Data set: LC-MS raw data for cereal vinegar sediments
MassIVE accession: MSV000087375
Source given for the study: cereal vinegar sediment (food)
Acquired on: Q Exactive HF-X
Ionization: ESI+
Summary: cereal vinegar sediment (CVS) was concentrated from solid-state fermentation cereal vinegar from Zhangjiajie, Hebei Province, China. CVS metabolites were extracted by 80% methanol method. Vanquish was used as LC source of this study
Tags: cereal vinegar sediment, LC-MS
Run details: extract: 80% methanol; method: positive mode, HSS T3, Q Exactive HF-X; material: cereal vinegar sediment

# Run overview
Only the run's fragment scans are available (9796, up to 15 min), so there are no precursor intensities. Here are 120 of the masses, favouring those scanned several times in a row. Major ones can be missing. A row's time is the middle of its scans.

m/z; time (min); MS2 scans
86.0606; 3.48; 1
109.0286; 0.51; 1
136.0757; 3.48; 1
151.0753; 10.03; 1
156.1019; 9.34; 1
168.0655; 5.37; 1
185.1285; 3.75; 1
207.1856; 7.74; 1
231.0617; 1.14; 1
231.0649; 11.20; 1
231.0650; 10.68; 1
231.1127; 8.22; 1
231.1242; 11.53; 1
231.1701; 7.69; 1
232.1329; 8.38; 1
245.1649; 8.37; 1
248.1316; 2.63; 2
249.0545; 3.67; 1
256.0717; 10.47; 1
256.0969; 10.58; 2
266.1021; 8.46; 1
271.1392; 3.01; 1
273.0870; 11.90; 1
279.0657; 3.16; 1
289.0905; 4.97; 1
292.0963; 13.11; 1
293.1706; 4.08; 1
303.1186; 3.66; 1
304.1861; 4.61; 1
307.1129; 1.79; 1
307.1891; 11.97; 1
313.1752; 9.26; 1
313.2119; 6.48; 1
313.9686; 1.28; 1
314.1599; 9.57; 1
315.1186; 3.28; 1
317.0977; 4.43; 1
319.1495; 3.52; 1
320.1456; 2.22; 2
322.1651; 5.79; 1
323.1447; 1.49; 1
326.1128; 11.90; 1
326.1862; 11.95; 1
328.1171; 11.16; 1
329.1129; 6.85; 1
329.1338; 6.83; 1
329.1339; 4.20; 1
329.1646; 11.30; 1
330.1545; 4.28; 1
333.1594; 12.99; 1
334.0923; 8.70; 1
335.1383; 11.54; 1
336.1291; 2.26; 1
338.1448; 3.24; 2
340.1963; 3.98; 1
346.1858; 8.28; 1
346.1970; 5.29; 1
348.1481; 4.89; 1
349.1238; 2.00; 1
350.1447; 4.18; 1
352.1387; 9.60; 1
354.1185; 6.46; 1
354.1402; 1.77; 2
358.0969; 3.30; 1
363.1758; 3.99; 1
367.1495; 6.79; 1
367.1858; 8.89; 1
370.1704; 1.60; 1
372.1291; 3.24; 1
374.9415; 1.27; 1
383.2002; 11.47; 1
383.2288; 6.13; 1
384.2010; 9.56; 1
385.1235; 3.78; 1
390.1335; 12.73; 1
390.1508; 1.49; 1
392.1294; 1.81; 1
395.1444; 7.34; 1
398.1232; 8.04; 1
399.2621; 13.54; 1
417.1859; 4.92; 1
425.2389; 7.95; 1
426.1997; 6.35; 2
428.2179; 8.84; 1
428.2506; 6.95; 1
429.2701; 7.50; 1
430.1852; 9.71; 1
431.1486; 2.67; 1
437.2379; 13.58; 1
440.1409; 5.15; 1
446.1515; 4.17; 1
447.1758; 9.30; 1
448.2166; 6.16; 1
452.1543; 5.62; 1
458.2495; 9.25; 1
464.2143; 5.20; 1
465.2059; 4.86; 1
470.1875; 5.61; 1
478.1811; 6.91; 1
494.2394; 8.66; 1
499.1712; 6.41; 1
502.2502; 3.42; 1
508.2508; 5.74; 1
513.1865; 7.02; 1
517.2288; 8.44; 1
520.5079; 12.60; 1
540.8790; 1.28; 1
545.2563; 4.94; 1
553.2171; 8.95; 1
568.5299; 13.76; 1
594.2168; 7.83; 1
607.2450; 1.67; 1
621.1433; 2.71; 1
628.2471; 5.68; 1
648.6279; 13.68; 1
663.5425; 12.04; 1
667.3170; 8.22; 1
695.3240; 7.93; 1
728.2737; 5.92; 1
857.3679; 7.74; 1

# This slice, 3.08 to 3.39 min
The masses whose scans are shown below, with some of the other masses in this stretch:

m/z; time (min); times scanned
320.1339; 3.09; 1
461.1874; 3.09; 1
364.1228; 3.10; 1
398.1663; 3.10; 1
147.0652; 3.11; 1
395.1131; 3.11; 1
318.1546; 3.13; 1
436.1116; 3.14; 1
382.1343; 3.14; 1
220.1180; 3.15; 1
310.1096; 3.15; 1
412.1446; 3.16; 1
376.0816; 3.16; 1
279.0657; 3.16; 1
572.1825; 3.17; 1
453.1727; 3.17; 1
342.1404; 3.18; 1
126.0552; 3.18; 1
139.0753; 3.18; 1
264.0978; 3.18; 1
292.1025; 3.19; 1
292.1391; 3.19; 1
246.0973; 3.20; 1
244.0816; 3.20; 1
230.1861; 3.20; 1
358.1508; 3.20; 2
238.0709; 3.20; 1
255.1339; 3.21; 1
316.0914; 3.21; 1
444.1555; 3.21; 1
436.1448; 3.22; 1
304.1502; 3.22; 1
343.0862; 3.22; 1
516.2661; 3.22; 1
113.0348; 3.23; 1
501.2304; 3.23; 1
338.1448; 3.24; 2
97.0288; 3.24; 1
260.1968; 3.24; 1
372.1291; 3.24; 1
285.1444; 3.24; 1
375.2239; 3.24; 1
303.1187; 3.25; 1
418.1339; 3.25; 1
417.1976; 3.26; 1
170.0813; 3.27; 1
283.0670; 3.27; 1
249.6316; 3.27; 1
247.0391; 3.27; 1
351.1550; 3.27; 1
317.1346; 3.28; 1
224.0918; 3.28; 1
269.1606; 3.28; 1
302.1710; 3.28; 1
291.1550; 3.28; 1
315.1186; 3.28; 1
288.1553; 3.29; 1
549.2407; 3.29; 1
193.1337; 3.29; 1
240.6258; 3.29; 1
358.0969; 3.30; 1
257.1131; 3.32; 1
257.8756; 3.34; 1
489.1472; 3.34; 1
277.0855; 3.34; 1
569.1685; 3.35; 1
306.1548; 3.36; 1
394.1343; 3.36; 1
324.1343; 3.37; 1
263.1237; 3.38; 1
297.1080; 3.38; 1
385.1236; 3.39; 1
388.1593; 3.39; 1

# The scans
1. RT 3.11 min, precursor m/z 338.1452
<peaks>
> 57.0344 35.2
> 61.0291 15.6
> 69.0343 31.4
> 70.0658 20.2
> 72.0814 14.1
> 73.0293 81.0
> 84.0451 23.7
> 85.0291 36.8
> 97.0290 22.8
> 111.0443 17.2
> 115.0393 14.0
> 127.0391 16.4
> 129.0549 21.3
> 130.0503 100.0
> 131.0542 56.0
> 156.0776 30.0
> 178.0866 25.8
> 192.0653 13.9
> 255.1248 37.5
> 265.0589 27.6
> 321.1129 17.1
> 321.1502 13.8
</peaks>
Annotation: By mass alone: 156.0776 C6H10N3O2+, 130.0503 C5H8NO3+, 129.0549 C6H9O3+, 115.0393 C5H7O3+, 111.0443 C6H7O2+, 97.0290 C5H5O2+, 85.0291 C4H5O2+, 84.0451 C4H6NO+, 73.0293 C3H5O2+, 72.0814 C4H10N+, 70.0658 C4H8N+, 69.0343 C4H5O+, 61.0291 C2H5O2+.

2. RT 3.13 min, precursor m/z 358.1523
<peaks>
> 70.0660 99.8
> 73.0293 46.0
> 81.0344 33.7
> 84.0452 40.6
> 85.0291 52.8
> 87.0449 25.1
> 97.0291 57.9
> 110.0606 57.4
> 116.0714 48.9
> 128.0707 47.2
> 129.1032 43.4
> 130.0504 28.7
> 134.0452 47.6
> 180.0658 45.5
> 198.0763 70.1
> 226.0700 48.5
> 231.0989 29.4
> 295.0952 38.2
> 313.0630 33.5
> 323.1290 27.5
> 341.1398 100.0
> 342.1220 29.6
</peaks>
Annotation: By mass alone: 130.0504 C5H8NO3+, 129.1032 C6H13N2O+, 116.0714 C5H10NO2+, 110.0606 C6H8NO+, 97.0291 C5H5O2+, 87.0449 C4H7O2+, 85.0291 C4H5O2+, 84.0452 C4H6NO+, 81.0344 C5H5O+, 73.0293 C3H5O2+, 70.0660 C4H8N+.

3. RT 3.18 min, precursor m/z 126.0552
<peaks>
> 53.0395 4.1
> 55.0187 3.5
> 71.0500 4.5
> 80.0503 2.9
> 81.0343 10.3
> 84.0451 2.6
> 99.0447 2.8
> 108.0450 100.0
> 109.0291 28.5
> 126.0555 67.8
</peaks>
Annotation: Ion formula C6H8NO2+; adduct and structure open. Possibly formed in the source. (p = 0.99).
Peak formulas, by exact mass: 53.0395: C4H5+ (C2H3NO2 lost); 71.0500: C4H7O+ (C2HNO lost); 81.0343: C5H5O+ (CH3NO lost); 108.0450: C6H6NO+ (H2O lost); 109.0291: C6H5O2+ (NH3 lost); 126.0555: C6H8NO2+ precursor

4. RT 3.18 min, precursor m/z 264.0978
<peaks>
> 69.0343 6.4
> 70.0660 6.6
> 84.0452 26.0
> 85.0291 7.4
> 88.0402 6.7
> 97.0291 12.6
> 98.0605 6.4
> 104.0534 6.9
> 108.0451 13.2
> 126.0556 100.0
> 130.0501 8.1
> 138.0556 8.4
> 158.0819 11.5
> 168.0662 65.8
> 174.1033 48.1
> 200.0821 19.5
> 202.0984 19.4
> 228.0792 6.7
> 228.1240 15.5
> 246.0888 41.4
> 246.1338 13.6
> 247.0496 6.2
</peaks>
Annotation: Ion formula probably C12H14N3O4+. (p = 0.82).
Peak formulas, by exact mass: 69.0343: C4H5O+; 70.0660: C4H8N+; 84.0452: C4H6NO+; 85.0291: C4H5O2+; 88.0402: C3H6NO2+; 97.0291: C5H5O2+; 98.0605: C5H8NO+; 108.0451: C6H6NO+; 126.0556: C6H8NO2+; 130.0501: C5H8NO3+; 138.0556: C7H8NO2+; 168.0662: C8H10NO3+ (C4H4N2O lost); 174.1033: C10H12N3+ (C2H2O4 lost); 200.0821: C11H10N3O+ (CH2O2 + H2O lost); 202.0984: C11H12N3O+ (CH2O3 lost); 246.0888: C12H12N3O3+ (H2O lost)

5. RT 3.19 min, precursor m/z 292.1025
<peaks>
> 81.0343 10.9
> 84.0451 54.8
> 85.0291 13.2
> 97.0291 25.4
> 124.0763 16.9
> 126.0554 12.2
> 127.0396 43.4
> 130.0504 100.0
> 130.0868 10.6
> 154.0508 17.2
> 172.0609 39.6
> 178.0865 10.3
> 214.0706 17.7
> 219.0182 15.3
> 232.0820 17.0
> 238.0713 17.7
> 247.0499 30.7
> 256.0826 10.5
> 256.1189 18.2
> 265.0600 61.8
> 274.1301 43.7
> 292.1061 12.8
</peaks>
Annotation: Ion formula C11H18NO8+; adduct and structure open. (p = 1.00).
Peak formulas, by exact mass: 81.0343: C5H5O+; 84.0451: C4H6NO+; 85.0291: C4H5O2+; 97.0291: C5H5O2+; 124.0763: C7H10NO+; 126.0554: C6H8NO2+; 127.0396: C6H7O3+; 130.0504: C5H8NO3+; 130.0868: C6H12NO2+; 154.0508: C7H8NO3+; 172.0609: C7H10NO4+; 178.0865: C10H12NO2+; 232.0820: C9H14NO6+ (C2H4O2 lost); 238.0713: C11H12NO5+ (3 H2O lost); 256.0826: C11H14NO6+ (2 H2O lost); 292.1061: C11H18NO8+ precursor

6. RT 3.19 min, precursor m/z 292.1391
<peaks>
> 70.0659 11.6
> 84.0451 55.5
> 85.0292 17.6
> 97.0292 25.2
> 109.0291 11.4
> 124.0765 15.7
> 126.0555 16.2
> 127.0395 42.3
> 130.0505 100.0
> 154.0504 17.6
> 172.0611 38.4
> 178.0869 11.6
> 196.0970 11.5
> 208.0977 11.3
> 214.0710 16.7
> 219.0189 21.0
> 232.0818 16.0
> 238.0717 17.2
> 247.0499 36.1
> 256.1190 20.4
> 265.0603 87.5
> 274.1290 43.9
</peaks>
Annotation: Ion formula C12H22NO7+; adduct and structure open. (p = 0.99).
Peak formulas, by exact mass: 70.0659: C4H8N+; 84.0451: C4H6NO+; 85.0292: C4H5O2+; 97.0292: C5H5O2+; 109.0291: C6H5O2+; 124.0765: C7H10NO+; 126.0555: C6H8NO2+; 127.0395: C6H7O3+; 130.0505: C5H8NO3+; 154.0504: C7H8NO3+; 172.0611: C7H10NO4+; 178.0869: C10H12NO2+; 196.0970: C10H14NO3+; 208.0977: C11H14NO3+; 214.0710: C9H12NO5+; 232.0818: C9H14NO6+ (C3H8O lost); 256.1190: C12H18NO5+ (2 H2O lost); 274.1290: C12H20NO6+ (H2O lost)

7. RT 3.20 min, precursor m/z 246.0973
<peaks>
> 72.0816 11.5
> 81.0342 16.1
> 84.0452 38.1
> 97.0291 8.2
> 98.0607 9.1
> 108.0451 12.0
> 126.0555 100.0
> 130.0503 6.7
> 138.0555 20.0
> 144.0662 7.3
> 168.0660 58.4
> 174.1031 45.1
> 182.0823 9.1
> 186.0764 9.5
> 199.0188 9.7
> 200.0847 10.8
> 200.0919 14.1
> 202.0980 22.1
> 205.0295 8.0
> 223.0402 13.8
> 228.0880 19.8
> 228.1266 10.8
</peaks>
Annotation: Ion formula C10H16NO6+; adduct and structure open. (p = 1.00).
Peak formulas, by exact mass: 72.0816: C4H10N+; 81.0342: C5H5O+; 84.0452: C4H6NO+; 97.0291: C5H5O2+; 98.0607: C5H8NO+; 108.0451: C6H6NO+; 126.0555: C6H8NO2+; 130.0503: C5H8NO3+; 138.0555: C7H8NO2+; 144.0662: C6H10NO3+; 168.0660: C8H10NO3+ (C2H6O3 lost); 182.0823: C9H12NO3+ (CH2O2 + H2O lost); 186.0764: C8H12NO4+ (C2H4O2 lost); 200.0919: C9H14NO4+ (CH2O2 lost); 228.0880: C10H14NO5+ (H2O lost)

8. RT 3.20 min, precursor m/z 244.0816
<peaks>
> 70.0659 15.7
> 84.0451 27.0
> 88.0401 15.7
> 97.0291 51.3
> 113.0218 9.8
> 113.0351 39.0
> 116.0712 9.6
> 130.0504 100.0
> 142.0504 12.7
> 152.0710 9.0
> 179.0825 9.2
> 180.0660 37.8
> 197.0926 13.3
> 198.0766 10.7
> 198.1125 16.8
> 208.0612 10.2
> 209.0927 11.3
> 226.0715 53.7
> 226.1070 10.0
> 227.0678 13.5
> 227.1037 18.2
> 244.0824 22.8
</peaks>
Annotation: Ion formula C10H14NO6+; adduct and structure open. (p = 0.96). Likely class: Carboxylic acids and derivatives.
Peak formulas, by exact mass: 70.0659: C4H8N+; 84.0451: C4H6NO+; 88.0401: C3H6NO2+; 97.0291: C5H5O2+; 116.0712: C5H10NO2+; 130.0504: C5H8NO3+; 142.0504: C6H8NO3+; 152.0710: C8H10NO2+ (C2H4O4 lost); 180.0660: C9H10NO3+ (CH2O2 + H2O lost); 198.0766: C9H12NO4+ (CH2O2 lost); 208.0612: C10H10NO4+ (2 H2O lost); 226.0715: C10H12NO5+ (H2O lost); 244.0824: C10H14NO6+ precursor

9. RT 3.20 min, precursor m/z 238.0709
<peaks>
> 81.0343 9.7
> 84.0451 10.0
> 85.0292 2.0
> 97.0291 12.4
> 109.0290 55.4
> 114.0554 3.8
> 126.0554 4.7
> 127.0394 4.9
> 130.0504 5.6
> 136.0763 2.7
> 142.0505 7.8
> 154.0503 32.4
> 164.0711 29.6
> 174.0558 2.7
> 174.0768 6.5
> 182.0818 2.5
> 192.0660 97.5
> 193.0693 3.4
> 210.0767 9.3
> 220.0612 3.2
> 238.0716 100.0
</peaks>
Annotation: Ion formula C11H12NO5+; adduct and structure open. (p = 1.00).
Peak formulas, by exact mass: 81.0343: C5H5O+; 84.0451: C4H6NO+; 97.0291: C5H5O2+; 109.0290: C6H5O2+; 126.0554: C6H8NO2+; 127.0394: C6H7O3+; 130.0504: C5H8NO3+; 142.0505: C6H8NO3+ (C5H4O2 lost); 154.0503: C7H8NO3+ (C4H4O2 lost); 164.0711: C9H10NO2+ (C2H2O3 lost); 192.0660: C10H10NO3+ (CH2O2 lost); 210.0767: C10H12NO4+ (CO lost); 238.0716: C11H12NO5+ precursor

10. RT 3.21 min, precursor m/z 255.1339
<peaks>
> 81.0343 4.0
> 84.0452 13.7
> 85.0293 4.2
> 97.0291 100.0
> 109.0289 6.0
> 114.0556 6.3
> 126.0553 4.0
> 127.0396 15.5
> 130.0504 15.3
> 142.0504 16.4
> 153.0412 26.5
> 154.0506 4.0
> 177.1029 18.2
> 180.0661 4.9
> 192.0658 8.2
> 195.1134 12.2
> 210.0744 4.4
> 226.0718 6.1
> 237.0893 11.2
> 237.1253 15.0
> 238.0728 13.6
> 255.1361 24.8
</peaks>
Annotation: Ion formula C12H19N2O4+; adduct and structure open. (p = 0.97).
Peak formulas, by exact mass: 84.0452: C4H6NO+; 85.0293: C4H5O2+; 97.0291: C5H5O2+; 109.0289: C6H5O2+; 114.0556: C5H8NO2+; 126.0553: C6H8NO2+; 127.0396: C6H7O3+; 130.0504: C5H8NO3+; 142.0504: C6H8NO3+; 154.0506: C7H8NO3+; 177.1029: C10H13N2O+ (C2H6O3 lost); 180.0661: C9H10NO3+ (C3H9NO lost); 192.0658: C10H10NO3+; 195.1134: C10H15N2O2+ (C2H4O2 lost); 237.1253: C12H17N2O3+ (H2O lost); 255.1361: C12H19N2O4+ precursor

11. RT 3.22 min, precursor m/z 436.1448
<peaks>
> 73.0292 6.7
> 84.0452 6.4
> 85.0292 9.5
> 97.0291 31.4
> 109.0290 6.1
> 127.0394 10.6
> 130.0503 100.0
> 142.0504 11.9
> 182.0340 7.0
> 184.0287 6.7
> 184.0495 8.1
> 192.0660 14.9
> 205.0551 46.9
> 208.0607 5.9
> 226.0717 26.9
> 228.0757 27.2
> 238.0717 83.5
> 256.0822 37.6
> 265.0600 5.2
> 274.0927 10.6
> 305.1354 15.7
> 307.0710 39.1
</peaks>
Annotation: Ion formula C17H26NO12+; adduct and structure open. (p = 0.94).
Peak formulas, by exact mass: 73.0292: C3H5O2+; 84.0452: C4H6NO+; 85.0292: C4H5O2+; 97.0291: C5H5O2+; 109.0290: C6H5O2+; 127.0394: C6H7O3+; 130.0503: C5H8NO3+; 142.0504: C6H8NO3+; 192.0660: C10H10NO3+; 208.0607: C10H10NO4+; 226.0717: C10H12NO5+; 238.0717: C11H12NO5+; 256.0822: C11H14NO6+; 274.0927: C11H16NO7+; 307.0710: C14H13NO7+•

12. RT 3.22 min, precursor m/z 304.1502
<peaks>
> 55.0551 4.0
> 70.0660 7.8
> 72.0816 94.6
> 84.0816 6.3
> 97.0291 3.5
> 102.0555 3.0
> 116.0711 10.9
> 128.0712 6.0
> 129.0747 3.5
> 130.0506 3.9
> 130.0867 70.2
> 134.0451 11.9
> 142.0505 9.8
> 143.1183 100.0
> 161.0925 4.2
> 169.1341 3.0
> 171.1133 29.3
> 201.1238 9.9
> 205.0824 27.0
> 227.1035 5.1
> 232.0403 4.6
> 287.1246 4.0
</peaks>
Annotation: Ion C12H22N3O6+, likely [M+H]+ of C12H21N3O6; structure open. (p = 1.00).
Peak formulas, by exact mass: 70.0660: C4H8N+; 72.0816: C4H10N+; 84.0816: C5H10N+; 116.0711: C5H10NO2+; 128.0712: C6H10NO2+; 130.0867: C6H12NO2+; 134.0451: C4H8NO4+; 142.0505: C6H8NO3+; 143.1183: C7H15N2O+; 161.0925: C6H13N2O3+; 171.1133: C8H15N2O2+; 201.1238: C9H17N2O3+; 205.0824: C7H13N2O5+ (C5H9NO lost); 227.1035: C10H15N2O4+ (C2H7NO2 lost); 287.1246: C12H19N2O6+ (NH3 lost)

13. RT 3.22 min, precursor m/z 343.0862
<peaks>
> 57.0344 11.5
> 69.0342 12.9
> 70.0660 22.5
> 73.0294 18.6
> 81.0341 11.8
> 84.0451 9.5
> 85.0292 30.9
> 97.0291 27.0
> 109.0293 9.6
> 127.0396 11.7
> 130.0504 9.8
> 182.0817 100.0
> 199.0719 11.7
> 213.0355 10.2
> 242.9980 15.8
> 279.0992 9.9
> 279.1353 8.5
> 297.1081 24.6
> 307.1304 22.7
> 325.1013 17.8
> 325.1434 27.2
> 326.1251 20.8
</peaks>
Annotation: By mass alone: 130.0504 C5H8NO3+, 127.0396 C6H7O3+, 109.0293 C6H5O2+, 97.0291 C5H5O2+, 85.0292 C4H5O2+, 84.0451 C4H6NO+, 81.0341 C5H5O+, 73.0294 C3H5O2+, 70.0660 C4H8N+, 69.0342 C4H5O+, 57.0344 C3H5O+. Ranked ion formulas (unconfirmed): C16H15N4O3S+, score 0.12.

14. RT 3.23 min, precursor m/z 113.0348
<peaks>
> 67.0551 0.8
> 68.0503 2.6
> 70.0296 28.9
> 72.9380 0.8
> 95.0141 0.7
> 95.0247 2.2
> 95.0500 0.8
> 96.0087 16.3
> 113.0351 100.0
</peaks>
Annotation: Ion formula C4H5N2O2+; adduct and structure open. (p = 1.00).
Peak formulas, by exact mass: 70.0296: C3H4NO+ (HNCO lost); 95.0247: C4H3N2O+ (H2O lost); 96.0087: C4H2NO2+ (NH3 lost); 113.0351: C4H5N2O2+ precursor

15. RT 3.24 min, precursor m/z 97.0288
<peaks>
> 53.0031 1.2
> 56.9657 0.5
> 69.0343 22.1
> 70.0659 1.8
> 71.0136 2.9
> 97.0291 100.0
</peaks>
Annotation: Ion formula C5H5O2+; adduct and structure open. Possibly formed in the source. (p = 0.98).
Peak formulas, by exact mass: 53.0031: C3HO+ (C2H4O lost); 69.0343: C4H5O+ (CO lost); 71.0136: C3H3O2+ (C2H2 lost); 97.0291: C5H5O2+ precursor

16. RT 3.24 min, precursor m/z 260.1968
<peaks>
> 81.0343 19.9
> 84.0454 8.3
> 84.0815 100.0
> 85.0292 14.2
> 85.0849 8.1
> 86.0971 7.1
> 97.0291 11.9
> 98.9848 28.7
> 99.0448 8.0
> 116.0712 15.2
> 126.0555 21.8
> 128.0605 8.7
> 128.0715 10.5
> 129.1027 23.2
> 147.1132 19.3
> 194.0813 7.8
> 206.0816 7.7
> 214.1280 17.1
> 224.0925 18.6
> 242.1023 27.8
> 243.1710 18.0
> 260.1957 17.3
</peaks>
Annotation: Ion C12H26N3O3+, likely [M+H]+ of C12H25N3O3; structure open. (p = 0.98).
Peak formulas, by exact mass: 81.0343: C5H5O+; 84.0454: C4H6NO+; 84.0815: C5H10N+; 85.0292: C4H5O2+; 86.0971: C5H12N+; 97.0291: C5H5O2+; 99.0448: C5H7O2+; 116.0712: C5H10NO2+; 126.0555: C6H8NO2+; 128.0715: C6H10NO2+; 129.1027: C6H13N2O+; 147.1132: C6H15N2O2+; 243.1710: C12H23N2O3+ (NH3 lost); 260.1957: C12H26N3O3+ precursor

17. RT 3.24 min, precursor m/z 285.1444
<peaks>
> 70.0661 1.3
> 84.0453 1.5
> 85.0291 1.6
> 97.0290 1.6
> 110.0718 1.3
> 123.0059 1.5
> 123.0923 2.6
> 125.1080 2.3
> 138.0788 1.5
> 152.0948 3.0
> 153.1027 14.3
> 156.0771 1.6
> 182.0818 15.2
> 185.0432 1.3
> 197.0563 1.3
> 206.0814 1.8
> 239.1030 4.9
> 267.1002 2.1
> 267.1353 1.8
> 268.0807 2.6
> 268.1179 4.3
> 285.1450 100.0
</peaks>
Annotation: Ion formula C13H21N2O5+; adduct and structure open. (p = 0.96).
Peak formulas, by exact mass: 70.0661: C4H8N+; 84.0453: C4H6NO+; 85.0291: C4H5O2+; 97.0290: C5H5O2+; 123.0923: C7H11N2+; 125.1080: C7H13N2+; 138.0788: C7H10N2O+•; 152.0948: C8H12N2O+•; 153.1027: C8H13N2O+; 182.0818: C9H12NO3+; 197.0563: C8H9N2O4+ (C5H12O lost); 206.0814: C11H12NO3+; 239.1030: C11H15N2O4+ (C2H6O lost); 267.1353: C13H19N2O4+ (H2O lost); 285.1450: C13H21N2O5+ precursor

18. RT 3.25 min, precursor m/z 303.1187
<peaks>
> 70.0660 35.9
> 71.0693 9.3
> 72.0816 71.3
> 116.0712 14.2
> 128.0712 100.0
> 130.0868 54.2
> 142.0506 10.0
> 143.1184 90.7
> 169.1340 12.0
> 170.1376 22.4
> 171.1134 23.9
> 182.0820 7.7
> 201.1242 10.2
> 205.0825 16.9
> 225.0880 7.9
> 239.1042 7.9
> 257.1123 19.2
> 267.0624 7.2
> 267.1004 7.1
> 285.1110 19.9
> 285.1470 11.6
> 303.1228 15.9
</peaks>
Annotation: Ion C12H19N2O7+, likely [M+H]+ of C12H18N2O7; structure open. (p = 0.96).
Peak formulas, by exact mass: 70.0660: C4H8N+; 72.0816: C4H10N+; 116.0712: C5H10NO2+; 128.0712: C6H10NO2+; 130.0868: C6H12NO2+; 142.0506: C6H8NO3+; 143.1184: C7H15N2O+; 169.1340: C9H17N2O+; 171.1134: C8H15N2O2+; 182.0820: C9H12NO3+; 201.1242: C9H17N2O3+; 205.0825: C7H13N2O5+ (C5H6O2 lost); 225.0880: C10H13N2O4+ (C2H6O3 lost); 239.1042: C11H15N2O4+ (CH2O2 + H2O lost); 303.1228: C12H19N2O7+ precursor

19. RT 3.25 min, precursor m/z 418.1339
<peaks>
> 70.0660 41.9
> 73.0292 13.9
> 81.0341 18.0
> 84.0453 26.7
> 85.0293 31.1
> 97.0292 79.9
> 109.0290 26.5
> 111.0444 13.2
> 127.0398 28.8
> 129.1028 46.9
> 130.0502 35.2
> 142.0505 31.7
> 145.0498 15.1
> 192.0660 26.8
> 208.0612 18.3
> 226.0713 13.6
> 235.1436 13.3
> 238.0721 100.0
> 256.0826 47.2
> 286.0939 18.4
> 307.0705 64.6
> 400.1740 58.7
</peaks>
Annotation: Ion formula probably C17H24NO11+. This ion alone may not settle the call. (p = 0.87).
Peak formulas, by exact mass: 70.0660: C4H8N+; 73.0292: C3H5O2+; 81.0341: C5H5O+; 84.0453: C4H6NO+; 85.0293: C4H5O2+; 97.0292: C5H5O2+; 109.0290: C6H5O2+; 111.0444: C6H7O2+; 127.0398: C6H7O3+; 130.0502: C5H8NO3+; 142.0505: C6H8NO3+; 145.0498: C6H9O4+; 192.0660: C10H10NO3+; 208.0612: C10H10NO4+; 226.0713: C10H12NO5+; 238.0721: C11H12NO5+; 256.0826: C11H14NO6+; 286.0939: C12H16NO7+; 307.0705: C14H13NO7+•

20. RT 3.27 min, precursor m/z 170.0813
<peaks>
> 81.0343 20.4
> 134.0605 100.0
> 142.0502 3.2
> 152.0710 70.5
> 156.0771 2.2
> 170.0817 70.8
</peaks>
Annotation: Ion formula C8H12NO3+; adduct and structure open. (p = 1.00). Likely class: Pyridines and derivatives.
Peak formulas, by exact mass: 81.0343: C5H5O+ (C3H7NO2 lost); 134.0605: C8H8NO+ (2 H2O lost); 152.0710: C8H10NO2+ (H2O lost); 170.0817: C8H12NO3+ precursor

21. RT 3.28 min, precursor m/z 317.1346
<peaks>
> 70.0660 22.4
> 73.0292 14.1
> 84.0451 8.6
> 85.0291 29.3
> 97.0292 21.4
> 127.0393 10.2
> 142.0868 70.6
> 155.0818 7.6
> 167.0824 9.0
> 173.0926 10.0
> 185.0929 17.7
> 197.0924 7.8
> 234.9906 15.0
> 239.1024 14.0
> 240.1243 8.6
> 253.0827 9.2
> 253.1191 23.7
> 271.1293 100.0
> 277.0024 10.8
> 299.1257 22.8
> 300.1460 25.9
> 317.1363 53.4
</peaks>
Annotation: Ion formula C13H21N2O7+; adduct and structure open. (p = 1.00).
Peak formulas, by exact mass: 70.0660: C4H8N+; 73.0292: C3H5O2+; 84.0451: C4H6NO+; 85.0291: C4H5O2+; 97.0292: C5H5O2+; 127.0393: C6H7O3+; 142.0868: C7H12NO2+; 155.0818: C7H11N2O2+; 167.0824: C8H11N2O2+; 173.0926: C7H13N2O3+; 185.0929: C8H13N2O3+; 197.0924: C9H13N2O3+; 240.1243: C12H18NO4+ (CH3NO3 lost); 253.0827: C11H13N2O5+; 253.1191: C12H17N2O4+ (CH2O2 + H2O lost); 271.1293: C12H19N2O5+ (CH2O2 lost); 299.1257: C13H19N2O6+ (H2O lost); 317.1363: C13H21N2O7+ precursor

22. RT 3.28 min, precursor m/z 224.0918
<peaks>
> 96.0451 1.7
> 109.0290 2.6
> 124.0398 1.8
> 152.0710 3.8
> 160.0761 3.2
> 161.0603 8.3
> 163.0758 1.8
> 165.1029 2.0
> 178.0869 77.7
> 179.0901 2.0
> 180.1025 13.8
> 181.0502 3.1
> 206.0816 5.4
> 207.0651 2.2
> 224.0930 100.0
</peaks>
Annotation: Ion formula C11H14NO4+; adduct and structure open. (p = 1.00).
Peak formulas, by exact mass: 152.0710: C8H10NO2+ (C3H4O2 lost); 160.0761: C10H10NO+ (CH2O2 + H2O lost); 161.0603: C10H9O2+ (CH5NO2 lost); 178.0869: C10H12NO2+ (CH2O2 lost); 180.1025: C10H14NO2+ (CO2 lost); 206.0816: C11H12NO3+ (H2O lost); 224.0930: C11H14NO4+ precursor

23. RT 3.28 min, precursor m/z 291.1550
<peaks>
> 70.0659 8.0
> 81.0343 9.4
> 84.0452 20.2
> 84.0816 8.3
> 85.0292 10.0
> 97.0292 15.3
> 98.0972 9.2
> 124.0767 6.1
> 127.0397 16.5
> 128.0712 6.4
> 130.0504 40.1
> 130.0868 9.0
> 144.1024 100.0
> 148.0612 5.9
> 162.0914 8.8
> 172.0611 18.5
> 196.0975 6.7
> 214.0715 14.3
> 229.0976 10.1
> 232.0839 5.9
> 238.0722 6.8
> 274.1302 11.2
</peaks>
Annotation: Ion formula C12H23N2O6+; adduct and structure open. (p = 0.97).
Peak formulas, by exact mass: 70.0659: C4H8N+; 81.0343: C5H5O+; 84.0452: C4H6NO+; 84.0816: C5H10N+; 85.0292: C4H5O2+; 97.0292: C5H5O2+; 98.0972: C6H12N+; 124.0767: C7H10NO+; 127.0397: C6H7O3+; 128.0712: C6H10NO2+; 130.0504: C5H8NO3+; 130.0868: C6H12NO2+; 144.1024: C7H14NO2+; 148.0612: C5H10NO4+; 162.0914: C10H12NO+; 172.0611: C7H10NO4+; 196.0975: C10H14NO3+; 214.0715: C9H12NO5+; 274.1302: C12H20NO6+ (NH3 lost)

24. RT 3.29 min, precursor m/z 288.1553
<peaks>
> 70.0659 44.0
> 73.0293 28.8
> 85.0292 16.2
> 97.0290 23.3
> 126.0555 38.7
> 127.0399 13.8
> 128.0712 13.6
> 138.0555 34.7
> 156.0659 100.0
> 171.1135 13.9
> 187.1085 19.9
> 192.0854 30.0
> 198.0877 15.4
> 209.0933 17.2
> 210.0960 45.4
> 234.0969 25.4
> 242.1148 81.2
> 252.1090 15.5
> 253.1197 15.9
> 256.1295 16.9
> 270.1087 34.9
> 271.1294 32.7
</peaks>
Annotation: Ion C12H22N3O5+, likely [M+H]+ of C12H21N3O5; structure open. (p = 0.98).
Peak formulas, by exact mass: 70.0659: C4H8N+; 73.0293: C3H5O2+; 85.0292: C4H5O2+; 97.0290: C5H5O2+; 126.0555: C6H8NO2+; 127.0399: C6H7O3+; 128.0712: C6H10NO2+; 138.0555: C7H8NO2+; 156.0659: C7H10NO3+; 171.1135: C8H15N2O2+; 187.1085: C8H15N2O3+; 198.0877: C8H12N3O3+ (C4H10O2 lost); 209.0933: C10H13N2O3+; 242.1148: C10H16N3O4+ (C2H6O lost); 253.1197: C12H17N2O4+ (H2O + NH3 lost); 256.1295: C11H18N3O4+ (CH4O lost); 271.1294: C12H19N2O5+ (NH3 lost)

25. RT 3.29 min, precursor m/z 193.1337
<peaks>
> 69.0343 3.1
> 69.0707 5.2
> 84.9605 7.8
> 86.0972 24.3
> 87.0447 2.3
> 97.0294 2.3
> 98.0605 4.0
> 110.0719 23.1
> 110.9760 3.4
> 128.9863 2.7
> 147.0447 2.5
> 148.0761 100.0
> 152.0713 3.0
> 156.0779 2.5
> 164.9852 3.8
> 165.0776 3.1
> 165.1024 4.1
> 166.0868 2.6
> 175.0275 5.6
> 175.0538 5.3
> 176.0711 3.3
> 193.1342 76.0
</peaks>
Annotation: Ion C11H17N2O+, likely [M+H]+ of C11H16N2O; structure open. (p = 0.76).
Peak formulas, by exact mass: 69.0707: C5H9+; 86.0972: C5H12N+; 148.0761: C9H10NO+ (C2H7N lost); 165.1024: C9H13N2O+ (C2H4 lost); 193.1342: C11H17N2O+ precursor

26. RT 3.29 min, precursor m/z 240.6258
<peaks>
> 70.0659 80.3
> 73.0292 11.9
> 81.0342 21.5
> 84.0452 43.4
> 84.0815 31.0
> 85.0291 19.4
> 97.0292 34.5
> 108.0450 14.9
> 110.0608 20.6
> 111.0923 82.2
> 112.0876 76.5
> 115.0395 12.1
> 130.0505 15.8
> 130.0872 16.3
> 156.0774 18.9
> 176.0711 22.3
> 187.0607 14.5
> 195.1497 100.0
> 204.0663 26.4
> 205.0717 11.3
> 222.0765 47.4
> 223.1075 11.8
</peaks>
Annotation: No confident match or formula.

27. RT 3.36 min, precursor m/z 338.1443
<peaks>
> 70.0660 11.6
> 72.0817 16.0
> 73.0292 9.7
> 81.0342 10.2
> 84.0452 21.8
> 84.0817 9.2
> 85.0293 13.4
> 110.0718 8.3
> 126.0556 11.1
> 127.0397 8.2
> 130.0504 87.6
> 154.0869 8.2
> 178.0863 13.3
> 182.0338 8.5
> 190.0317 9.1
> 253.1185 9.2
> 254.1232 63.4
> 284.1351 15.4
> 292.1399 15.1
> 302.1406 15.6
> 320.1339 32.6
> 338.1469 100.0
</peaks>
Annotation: Losses from the precursor: CH2O2 to 292.1399. By mass alone: 154.0869 C8H12NO2+, 130.0504 C5H8NO3+, 127.0397 C6H7O3+, 126.0556 C6H8NO2+, 110.0718 C5H8N3+, 85.0293 C4H5O2+, 84.0817 C5H10N+, 84.0452 C4H6NO+, 81.0342 C5H5O+, 73.0292 C3H5O2+, 72.0817 C4H10N+, 70.0660 C4H8N+.

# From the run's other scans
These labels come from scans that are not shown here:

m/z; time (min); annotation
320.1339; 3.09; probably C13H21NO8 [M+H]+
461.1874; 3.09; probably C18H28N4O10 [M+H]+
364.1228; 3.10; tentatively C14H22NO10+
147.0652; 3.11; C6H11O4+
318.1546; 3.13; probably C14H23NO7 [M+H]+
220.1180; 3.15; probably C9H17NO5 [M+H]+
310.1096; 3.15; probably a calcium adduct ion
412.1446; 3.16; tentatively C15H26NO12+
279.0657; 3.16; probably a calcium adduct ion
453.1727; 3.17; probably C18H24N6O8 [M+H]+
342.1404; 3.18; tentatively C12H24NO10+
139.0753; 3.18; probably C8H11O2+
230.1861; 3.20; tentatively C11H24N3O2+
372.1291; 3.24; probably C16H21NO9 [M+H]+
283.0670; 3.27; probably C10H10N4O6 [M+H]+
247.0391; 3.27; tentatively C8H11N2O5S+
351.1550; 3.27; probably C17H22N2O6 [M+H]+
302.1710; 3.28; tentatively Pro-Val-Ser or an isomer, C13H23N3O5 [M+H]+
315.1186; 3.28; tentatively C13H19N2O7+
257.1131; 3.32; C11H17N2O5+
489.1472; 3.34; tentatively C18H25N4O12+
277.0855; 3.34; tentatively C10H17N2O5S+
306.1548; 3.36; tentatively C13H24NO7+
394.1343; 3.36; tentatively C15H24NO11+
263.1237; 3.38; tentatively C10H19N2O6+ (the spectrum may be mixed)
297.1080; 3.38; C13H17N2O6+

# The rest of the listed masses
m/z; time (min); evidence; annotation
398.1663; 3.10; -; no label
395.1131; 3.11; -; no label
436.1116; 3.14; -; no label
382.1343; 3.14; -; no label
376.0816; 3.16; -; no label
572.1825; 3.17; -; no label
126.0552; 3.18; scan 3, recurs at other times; C6H8NO2+ (perhaps background, or a peak's tail)
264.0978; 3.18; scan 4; tentatively C12H14N3O4+
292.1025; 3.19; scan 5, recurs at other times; C11H18NO8+ (perhaps background, or a peak's tail)
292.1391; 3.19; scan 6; C12H22NO7+
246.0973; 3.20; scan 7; C10H16NO6+
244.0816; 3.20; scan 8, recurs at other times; C10H14NO6+ (perhaps background, or a peak's tail)
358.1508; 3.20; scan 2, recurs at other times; no label (perhaps background, or a peak's tail)
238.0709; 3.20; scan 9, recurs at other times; C11H12NO5+ (perhaps background, or a peak's tail)
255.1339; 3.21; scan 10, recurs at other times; C12H19N2O4+ (perhaps background, or a peak's tail)
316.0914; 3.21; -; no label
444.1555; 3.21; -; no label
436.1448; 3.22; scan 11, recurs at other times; C17H26NO12+ (perhaps background, or a peak's tail)
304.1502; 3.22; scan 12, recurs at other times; probably C12H21N3O6 [M+H]+ (perhaps background, or a peak's tail)
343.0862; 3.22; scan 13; no label
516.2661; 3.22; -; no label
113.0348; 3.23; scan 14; C4H5N2O2+
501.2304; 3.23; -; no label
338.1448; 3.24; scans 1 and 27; no label
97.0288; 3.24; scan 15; C5H5O2+
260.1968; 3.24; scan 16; probably C12H25N3O3 [M+H]+
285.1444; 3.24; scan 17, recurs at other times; C13H21N2O5+ (perhaps background, or a peak's tail)
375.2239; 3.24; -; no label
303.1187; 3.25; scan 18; probably C12H18N2O7 [M+H]+
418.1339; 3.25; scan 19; tentatively C17H24NO11+
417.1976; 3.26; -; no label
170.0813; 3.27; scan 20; C8H12NO3+
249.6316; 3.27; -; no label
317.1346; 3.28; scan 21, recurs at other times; C13H21N2O7+ (perhaps background, or a peak's tail)
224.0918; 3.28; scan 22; C11H14NO4+
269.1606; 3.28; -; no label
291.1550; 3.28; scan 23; C12H23N2O6+
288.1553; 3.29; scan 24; probably C12H21N3O5 [M+H]+
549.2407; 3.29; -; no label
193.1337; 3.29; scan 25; probably C11H16N2O [M+H]+
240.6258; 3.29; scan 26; no label
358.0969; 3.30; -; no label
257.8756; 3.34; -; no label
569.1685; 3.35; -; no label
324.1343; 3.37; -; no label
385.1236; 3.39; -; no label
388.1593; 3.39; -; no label